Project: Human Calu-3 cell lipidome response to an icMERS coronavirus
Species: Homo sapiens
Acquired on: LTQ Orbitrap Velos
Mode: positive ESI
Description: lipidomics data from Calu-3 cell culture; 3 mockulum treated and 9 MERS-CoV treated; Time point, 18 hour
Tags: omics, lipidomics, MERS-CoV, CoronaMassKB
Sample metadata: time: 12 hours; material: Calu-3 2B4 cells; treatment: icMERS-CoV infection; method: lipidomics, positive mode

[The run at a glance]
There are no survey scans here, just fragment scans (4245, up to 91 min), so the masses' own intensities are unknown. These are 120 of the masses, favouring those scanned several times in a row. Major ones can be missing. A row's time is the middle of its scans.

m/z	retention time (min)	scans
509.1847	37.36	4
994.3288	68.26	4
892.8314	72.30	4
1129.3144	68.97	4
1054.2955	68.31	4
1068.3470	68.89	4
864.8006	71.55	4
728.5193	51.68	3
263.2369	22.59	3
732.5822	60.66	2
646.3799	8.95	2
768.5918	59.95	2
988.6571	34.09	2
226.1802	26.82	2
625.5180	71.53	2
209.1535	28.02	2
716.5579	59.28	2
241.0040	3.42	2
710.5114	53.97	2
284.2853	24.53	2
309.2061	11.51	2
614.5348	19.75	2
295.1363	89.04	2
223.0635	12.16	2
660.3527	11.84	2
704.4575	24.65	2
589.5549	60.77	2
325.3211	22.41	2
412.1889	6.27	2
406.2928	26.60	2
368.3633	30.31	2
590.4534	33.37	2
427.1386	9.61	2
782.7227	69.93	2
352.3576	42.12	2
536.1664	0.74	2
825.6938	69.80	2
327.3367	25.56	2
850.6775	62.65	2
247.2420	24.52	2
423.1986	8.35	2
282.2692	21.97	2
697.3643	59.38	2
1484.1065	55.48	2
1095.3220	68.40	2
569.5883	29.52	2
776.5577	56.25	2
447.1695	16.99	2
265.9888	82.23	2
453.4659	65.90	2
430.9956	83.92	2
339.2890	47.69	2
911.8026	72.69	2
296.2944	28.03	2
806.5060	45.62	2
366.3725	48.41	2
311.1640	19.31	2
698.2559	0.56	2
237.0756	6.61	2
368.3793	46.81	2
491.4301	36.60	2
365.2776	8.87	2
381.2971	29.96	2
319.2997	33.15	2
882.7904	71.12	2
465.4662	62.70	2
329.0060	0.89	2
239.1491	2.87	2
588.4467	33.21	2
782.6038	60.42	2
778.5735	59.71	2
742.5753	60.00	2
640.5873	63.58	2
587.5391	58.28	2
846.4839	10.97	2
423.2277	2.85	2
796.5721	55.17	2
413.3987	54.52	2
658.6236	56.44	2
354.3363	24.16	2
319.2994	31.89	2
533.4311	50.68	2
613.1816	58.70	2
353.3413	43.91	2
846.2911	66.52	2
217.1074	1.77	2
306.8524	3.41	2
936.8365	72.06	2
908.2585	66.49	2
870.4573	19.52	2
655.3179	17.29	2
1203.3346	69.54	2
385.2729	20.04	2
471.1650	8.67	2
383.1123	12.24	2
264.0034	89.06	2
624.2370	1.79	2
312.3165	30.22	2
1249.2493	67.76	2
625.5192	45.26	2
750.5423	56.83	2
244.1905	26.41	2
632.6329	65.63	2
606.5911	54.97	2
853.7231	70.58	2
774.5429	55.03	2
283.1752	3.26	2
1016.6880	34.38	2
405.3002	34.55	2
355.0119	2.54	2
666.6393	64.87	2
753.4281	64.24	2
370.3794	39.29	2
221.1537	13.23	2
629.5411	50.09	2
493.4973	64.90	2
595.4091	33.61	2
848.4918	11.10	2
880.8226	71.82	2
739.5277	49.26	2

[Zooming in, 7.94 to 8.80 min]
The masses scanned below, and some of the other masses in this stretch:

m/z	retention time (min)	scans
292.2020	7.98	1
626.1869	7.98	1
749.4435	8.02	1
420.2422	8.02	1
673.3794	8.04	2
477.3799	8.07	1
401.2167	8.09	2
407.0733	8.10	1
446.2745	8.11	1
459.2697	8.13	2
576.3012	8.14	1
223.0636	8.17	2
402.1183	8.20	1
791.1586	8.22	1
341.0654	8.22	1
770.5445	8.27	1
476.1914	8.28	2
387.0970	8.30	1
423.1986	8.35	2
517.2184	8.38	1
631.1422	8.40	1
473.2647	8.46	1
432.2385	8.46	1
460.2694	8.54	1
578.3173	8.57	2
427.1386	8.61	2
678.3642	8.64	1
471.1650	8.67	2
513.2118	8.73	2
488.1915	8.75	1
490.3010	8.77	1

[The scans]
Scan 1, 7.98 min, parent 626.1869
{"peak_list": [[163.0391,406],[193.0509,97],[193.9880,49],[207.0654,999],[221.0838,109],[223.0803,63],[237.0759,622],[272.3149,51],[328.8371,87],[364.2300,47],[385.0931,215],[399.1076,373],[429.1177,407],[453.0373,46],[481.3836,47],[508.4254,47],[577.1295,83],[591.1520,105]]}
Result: Ion C31H32NO13+, likely [M+NH4]+ of C31H28O13; structure open. Confidence 0.91.
Candidates for C31H28O13 [M+NH4]+, with the chance of each:
COC(=O)c1ccc(C(=O)OCCOC(=O)c2ccc(C(=O)OCCOC(=O)c3ccc(C(=O)OCCO)cc3)cc2)cc1 (in silico) (0.15)
not listed (0.85)
Peak assignments:
m/z 163.0391 C9H7O3+
m/z 207.0654 C11H11O4+
m/z 221.0838 C15H11NO+•
m/z 237.0759 C12H13O5+
m/z 385.0931 C20H17O8+
m/z 399.1076 C21H19O8+
m/z 429.1177 C22H21O9+
m/z 591.1520 C31H27O12+ (H2O + NH3 lost)

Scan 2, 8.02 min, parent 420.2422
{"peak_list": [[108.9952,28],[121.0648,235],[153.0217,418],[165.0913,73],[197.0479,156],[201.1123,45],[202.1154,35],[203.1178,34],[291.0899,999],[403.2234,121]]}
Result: Tentatively entsufon, CC(C)(C)CC(C)(C)c1ccc(OCCOCCOCCS(=O)(=O)O)cc1 or a related isomer (C20H34O6S, [M+NH4]+). Confidence 0.53. Likely class: Benzene and substituted derivatives.
Candidates for C20H34O6S [M+NH4]+, with the chance of each:
entsufon, CC(C)(C)CC(C)(C)c1ccc(OCCOCCOCCS(=O)(=O)O)cc1 (0.48)
not listed (0.52)
Peak assignments:
m/z 121.0648 C8H9O+
m/z 153.0217 C4H9O4S+
m/z 165.0913 C10H13O2+
m/z 197.0479 C6H13O5S+
m/z 201.1123 C10H17O4+
m/z 291.0899 C12H19O6S+

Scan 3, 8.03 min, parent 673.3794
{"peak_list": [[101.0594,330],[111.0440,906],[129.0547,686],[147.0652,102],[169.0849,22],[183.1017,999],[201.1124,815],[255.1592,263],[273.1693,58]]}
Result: Ion formula probably C34H57O13+. Confidence 0.81.
Peak assignments:
m/z 101.0594 C5H9O2+
m/z 111.0440 C6H7O2+
m/z 129.0547 C6H9O3+
m/z 147.0652 C6H11O4+
m/z 183.1017 C10H15O3+
m/z 201.1124 C10H17O4+
m/z 255.1592 C14H23O4+
m/z 273.1693 C14H25O5+

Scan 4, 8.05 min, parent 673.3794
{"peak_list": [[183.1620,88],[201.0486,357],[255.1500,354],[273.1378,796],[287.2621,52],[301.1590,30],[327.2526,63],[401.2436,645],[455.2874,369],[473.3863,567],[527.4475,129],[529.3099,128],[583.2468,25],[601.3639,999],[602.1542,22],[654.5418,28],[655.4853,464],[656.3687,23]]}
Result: Ion formula probably C34H57O13+. A better scan would help confirm this. Some main peaks are unassigned, so the spectrum may be mixed.

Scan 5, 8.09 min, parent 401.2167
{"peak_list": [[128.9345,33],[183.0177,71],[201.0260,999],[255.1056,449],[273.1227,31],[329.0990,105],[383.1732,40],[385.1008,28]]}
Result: Ion formula C20H33O8+; adduct and structure open. A better scan would help confirm this. Some main peaks are unassigned, so the spectrum may be mixed.

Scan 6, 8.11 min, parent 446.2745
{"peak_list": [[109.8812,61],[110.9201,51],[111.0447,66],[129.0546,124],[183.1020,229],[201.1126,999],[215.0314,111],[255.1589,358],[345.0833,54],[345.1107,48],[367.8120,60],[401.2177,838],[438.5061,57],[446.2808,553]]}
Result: Losses from the precursor: C2H7N to 401.2177. Formula candidates: C22H40NO8+ 0.81. If C22H40NO8+: fragment formulas: 401.2177 C20H33O8+, 255.1589 C14H23O4+, 201.1126 C10H17O4+, 183.1020 C10H15O3+, 129.0546 C6H9O3+, 111.0447 C6H7O2+. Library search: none.

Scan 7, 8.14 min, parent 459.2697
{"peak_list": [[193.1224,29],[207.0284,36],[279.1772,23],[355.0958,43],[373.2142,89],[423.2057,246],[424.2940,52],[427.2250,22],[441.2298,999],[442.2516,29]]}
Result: Ion formula probably C22H39N2O8+. Another ion of the same compound would help confirm this. Some main peaks are unassigned, so the spectrum may be mixed.

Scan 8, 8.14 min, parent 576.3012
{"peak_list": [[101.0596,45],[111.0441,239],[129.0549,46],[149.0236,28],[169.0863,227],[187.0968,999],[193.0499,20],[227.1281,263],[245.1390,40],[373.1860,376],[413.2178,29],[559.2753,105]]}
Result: Ion C27H46NO12+, likely [M+NH4]+ of C27H42O12; structure open. Confidence 0.91.
Peak assignments:
m/z 101.0596 C5H9O2+
m/z 111.0441 C6H7O2+
m/z 129.0549 C6H9O3+
m/z 169.0863 C9H13O3+
m/z 187.0968 C9H15O4+
m/z 227.1281 C12H19O4+
m/z 245.1390 C12H21O5+
m/z 373.1860 C18H29O8+
m/z 559.2753 C27H43O12+ (NH3 lost)

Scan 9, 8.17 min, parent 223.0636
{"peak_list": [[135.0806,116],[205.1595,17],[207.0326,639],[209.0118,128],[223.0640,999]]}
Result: Reads as siloxane background ion. Confidence 0.95.

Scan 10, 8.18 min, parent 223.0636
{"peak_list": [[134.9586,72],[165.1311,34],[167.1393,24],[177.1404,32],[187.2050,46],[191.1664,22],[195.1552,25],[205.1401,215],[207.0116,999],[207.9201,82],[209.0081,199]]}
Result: Reads as siloxane background ion. A better scan would help confirm this. Confidence 0.93.

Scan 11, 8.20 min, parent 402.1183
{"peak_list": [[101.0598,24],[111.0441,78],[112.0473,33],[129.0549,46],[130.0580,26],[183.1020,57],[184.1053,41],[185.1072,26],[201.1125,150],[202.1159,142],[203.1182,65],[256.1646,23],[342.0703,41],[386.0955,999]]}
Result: Ion formula probably C20H20NO8+. A better scan would help confirm this. Some main peaks are unassigned, so the spectrum may be mixed.

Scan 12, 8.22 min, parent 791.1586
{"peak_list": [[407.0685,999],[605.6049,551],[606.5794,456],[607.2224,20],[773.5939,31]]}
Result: Ion formula probably C40H32NaO16+. Some main peaks are unassigned, so the spectrum may be mixed.

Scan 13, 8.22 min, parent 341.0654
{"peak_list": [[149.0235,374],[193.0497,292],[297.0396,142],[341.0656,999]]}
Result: Ion formula C18H13O7+; adduct and structure open. Confidence 0.99. Likely class: Carboxylic acids and derivatives.
Peak assignments:
m/z 149.0235 C8H5O3+
m/z 193.0497 C10H9O4+
m/z 297.0396 C16H9O6+ (C2H4O lost)
m/z 341.0656 C18H13O7+ (precursor)

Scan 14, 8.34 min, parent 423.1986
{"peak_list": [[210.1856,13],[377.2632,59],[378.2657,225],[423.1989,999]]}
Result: Ion formula C20H32NaO8+; adduct and structure open. Another ion of the same compound would help confirm this.

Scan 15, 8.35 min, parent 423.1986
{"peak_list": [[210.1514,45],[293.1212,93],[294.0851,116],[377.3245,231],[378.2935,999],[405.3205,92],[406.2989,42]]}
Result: Ion formula C20H32NaO8+; adduct and structure open. Another ion of the same compound would help confirm this. Some main peaks are unassigned, so the spectrum may be mixed.

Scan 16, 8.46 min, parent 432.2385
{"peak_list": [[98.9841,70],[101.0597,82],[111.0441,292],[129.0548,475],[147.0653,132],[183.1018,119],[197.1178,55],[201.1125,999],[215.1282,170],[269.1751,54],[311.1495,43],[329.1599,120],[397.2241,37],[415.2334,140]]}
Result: By mass alone: 147.0653 C6H11O4+, 129.0548 C6H9O3+, 111.0441 C6H7O2+, 101.0597 C5H9O2+. No formula scored well. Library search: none.

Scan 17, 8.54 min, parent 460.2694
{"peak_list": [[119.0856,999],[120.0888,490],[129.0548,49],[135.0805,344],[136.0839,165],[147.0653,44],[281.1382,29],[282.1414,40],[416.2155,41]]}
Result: By mass alone: 135.0805 C9H11O+, 119.0856 C9H11+. No formula scored well. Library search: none.

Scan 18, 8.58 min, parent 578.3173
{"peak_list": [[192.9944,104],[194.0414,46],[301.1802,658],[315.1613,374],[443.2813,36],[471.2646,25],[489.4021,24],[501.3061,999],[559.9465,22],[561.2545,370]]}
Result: Ion formula C27H48NO12+; adduct and structure open. A better scan would help confirm this. Confidence 0.93.
Peak assignments:
m/z 301.1802 C19H25O3+
m/z 315.1613 C22H21NO+•
m/z 501.3061 C26H45O9+ (CH3NO3 lost)

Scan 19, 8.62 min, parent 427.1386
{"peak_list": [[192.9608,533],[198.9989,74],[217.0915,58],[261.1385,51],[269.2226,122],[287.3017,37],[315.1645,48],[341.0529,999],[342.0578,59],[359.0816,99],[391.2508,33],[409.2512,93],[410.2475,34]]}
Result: Ion formula probably C23H23O8+. A better scan would help confirm this. Some main peaks are unassigned, so the spectrum may be mixed.

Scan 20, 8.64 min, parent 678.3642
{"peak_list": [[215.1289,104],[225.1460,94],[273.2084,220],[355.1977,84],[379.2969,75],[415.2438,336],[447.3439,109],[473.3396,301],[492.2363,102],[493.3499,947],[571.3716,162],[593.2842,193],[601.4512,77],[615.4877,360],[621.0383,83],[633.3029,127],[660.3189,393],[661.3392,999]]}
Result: Ion formula probably C40H48N5O5+.

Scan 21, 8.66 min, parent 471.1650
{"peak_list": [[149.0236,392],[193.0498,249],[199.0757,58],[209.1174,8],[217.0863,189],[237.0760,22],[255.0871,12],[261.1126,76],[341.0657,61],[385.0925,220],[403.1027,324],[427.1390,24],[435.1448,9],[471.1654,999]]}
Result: Ion formula probably C25H27O9+. Confidence 0.54.
Peak assignments:
m/z 149.0236 C8H5O3+
m/z 193.0498 C10H9O4+
m/z 199.0757 C13H11O2+
m/z 217.0863 C13H13O3+
m/z 237.0760 C12H13O5+
m/z 261.1126 C15H17O4+
m/z 341.0657 C18H13O7+
m/z 385.0925 C20H17O8+ (C5H10O lost)
m/z 403.1027 C20H19O9+ (C5H8 lost)
m/z 427.1390 C23H23O8+ (C2H4O lost)
m/z 471.1654 C25H27O9+ (precursor)

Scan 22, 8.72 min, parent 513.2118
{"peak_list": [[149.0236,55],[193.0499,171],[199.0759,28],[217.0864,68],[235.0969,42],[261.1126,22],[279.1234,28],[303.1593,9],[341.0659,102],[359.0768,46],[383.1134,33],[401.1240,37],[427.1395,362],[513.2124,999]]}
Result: Ion formula probably C28H33O9+. Confidence 0.56.
Peak assignments:
m/z 149.0236 C8H5O3+
m/z 193.0499 C10H9O4+
m/z 199.0759 C13H11O2+
m/z 217.0864 C13H13O3+
m/z 235.0969 C13H15O4+
m/z 261.1126 C15H17O4+
m/z 279.1234 C15H19O5+
m/z 341.0659 C18H13O7+
m/z 359.0768 C18H15O8+
m/z 383.1134 C21H19O7+
m/z 401.1240 C21H21O8+
m/z 427.1395 C23H23O8+ (C5H10O lost)
m/z 513.2124 C28H33O9+ (precursor)

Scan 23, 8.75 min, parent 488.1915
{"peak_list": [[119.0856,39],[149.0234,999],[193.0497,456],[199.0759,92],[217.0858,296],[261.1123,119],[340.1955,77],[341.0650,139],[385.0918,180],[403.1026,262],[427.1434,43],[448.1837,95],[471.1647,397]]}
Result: Ion C25H30NO9+, likely [M+NH4]+ of C25H26O9; structure open. Confidence 0.93.
Peak assignments:
m/z 149.0234 C8H5O3+
m/z 193.0497 C10H9O4+
m/z 199.0759 C13H11O2+
m/z 217.0858 C13H13O3+
m/z 261.1123 C15H17O4+
m/z 341.0650 C18H13O7+
m/z 385.0918 C20H17O8+
m/z 403.1026 C20H19O9+ (C5H11N lost)
m/z 471.1647 C25H27O9+ (NH3 lost)

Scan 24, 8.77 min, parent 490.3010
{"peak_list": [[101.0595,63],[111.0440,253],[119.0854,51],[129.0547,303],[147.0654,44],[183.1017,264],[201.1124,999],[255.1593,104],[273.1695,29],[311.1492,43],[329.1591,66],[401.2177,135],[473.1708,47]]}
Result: Ion C24H44NO9+, likely [M+NH4]+ of C24H40O9; structure open. Confidence 0.87.
Peak assignments:
m/z 101.0595 C5H9O2+
m/z 111.0440 C6H7O2+
m/z 119.0854 C9H11+
m/z 129.0547 C6H9O3+
m/z 147.0654 C6H11O4+
m/z 183.1017 C10H15O3+
m/z 201.1124 C10H17O4+
m/z 255.1593 C14H23O4+
m/z 329.1591 C16H25O7+
m/z 401.2177 C20H33O8+ (C4H11NO lost)

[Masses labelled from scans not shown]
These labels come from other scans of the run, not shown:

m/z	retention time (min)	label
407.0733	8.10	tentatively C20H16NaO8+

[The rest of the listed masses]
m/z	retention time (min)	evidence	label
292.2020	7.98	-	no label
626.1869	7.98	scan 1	probably C31H28O13 [M+NH4]+
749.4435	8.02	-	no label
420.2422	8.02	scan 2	tentatively entsufon or an isomer, C20H34O6S [M+NH4]+, usually a lab contaminant
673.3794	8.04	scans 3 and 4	tentatively C34H57O13+
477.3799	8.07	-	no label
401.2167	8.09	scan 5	probably C20H33O8+ (the spectrum may be mixed)
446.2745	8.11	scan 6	no label
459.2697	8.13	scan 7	tentatively C22H39N2O8+ (the spectrum may be mixed)
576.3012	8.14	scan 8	probably C27H42O12 [M+NH4]+
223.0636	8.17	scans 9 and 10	probably a siloxane background ion
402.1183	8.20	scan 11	tentatively C20H20NO8+ (the spectrum may be mixed)
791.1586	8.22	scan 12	tentatively C40H32NaO16+ (the spectrum may be mixed)
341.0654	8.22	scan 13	C18H13O7+
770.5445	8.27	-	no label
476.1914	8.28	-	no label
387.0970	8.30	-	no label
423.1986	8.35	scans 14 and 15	probably C20H32NaO8+
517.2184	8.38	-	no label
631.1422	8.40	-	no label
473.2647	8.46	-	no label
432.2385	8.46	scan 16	no label
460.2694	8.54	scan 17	no label
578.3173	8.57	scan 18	probably C27H48NO12+
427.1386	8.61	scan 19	tentatively C23H23O8+ (the spectrum may be mixed)
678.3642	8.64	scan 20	tentatively C40H48N5O5+
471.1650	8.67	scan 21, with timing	probably [M+H]+ of the molecule that gives 488.1915 (C25H26O9)
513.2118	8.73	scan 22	tentatively C28H33O9+
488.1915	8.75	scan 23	probably C25H26O9 [M+NH4]+
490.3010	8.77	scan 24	probably C24H40O9 [M+NH4]+

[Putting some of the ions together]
- At 8.75 min, 2 masses probably come from one molecule, C25H26O9: 488.1915 [M+NH4]+ and 471.1650 [M+H]+.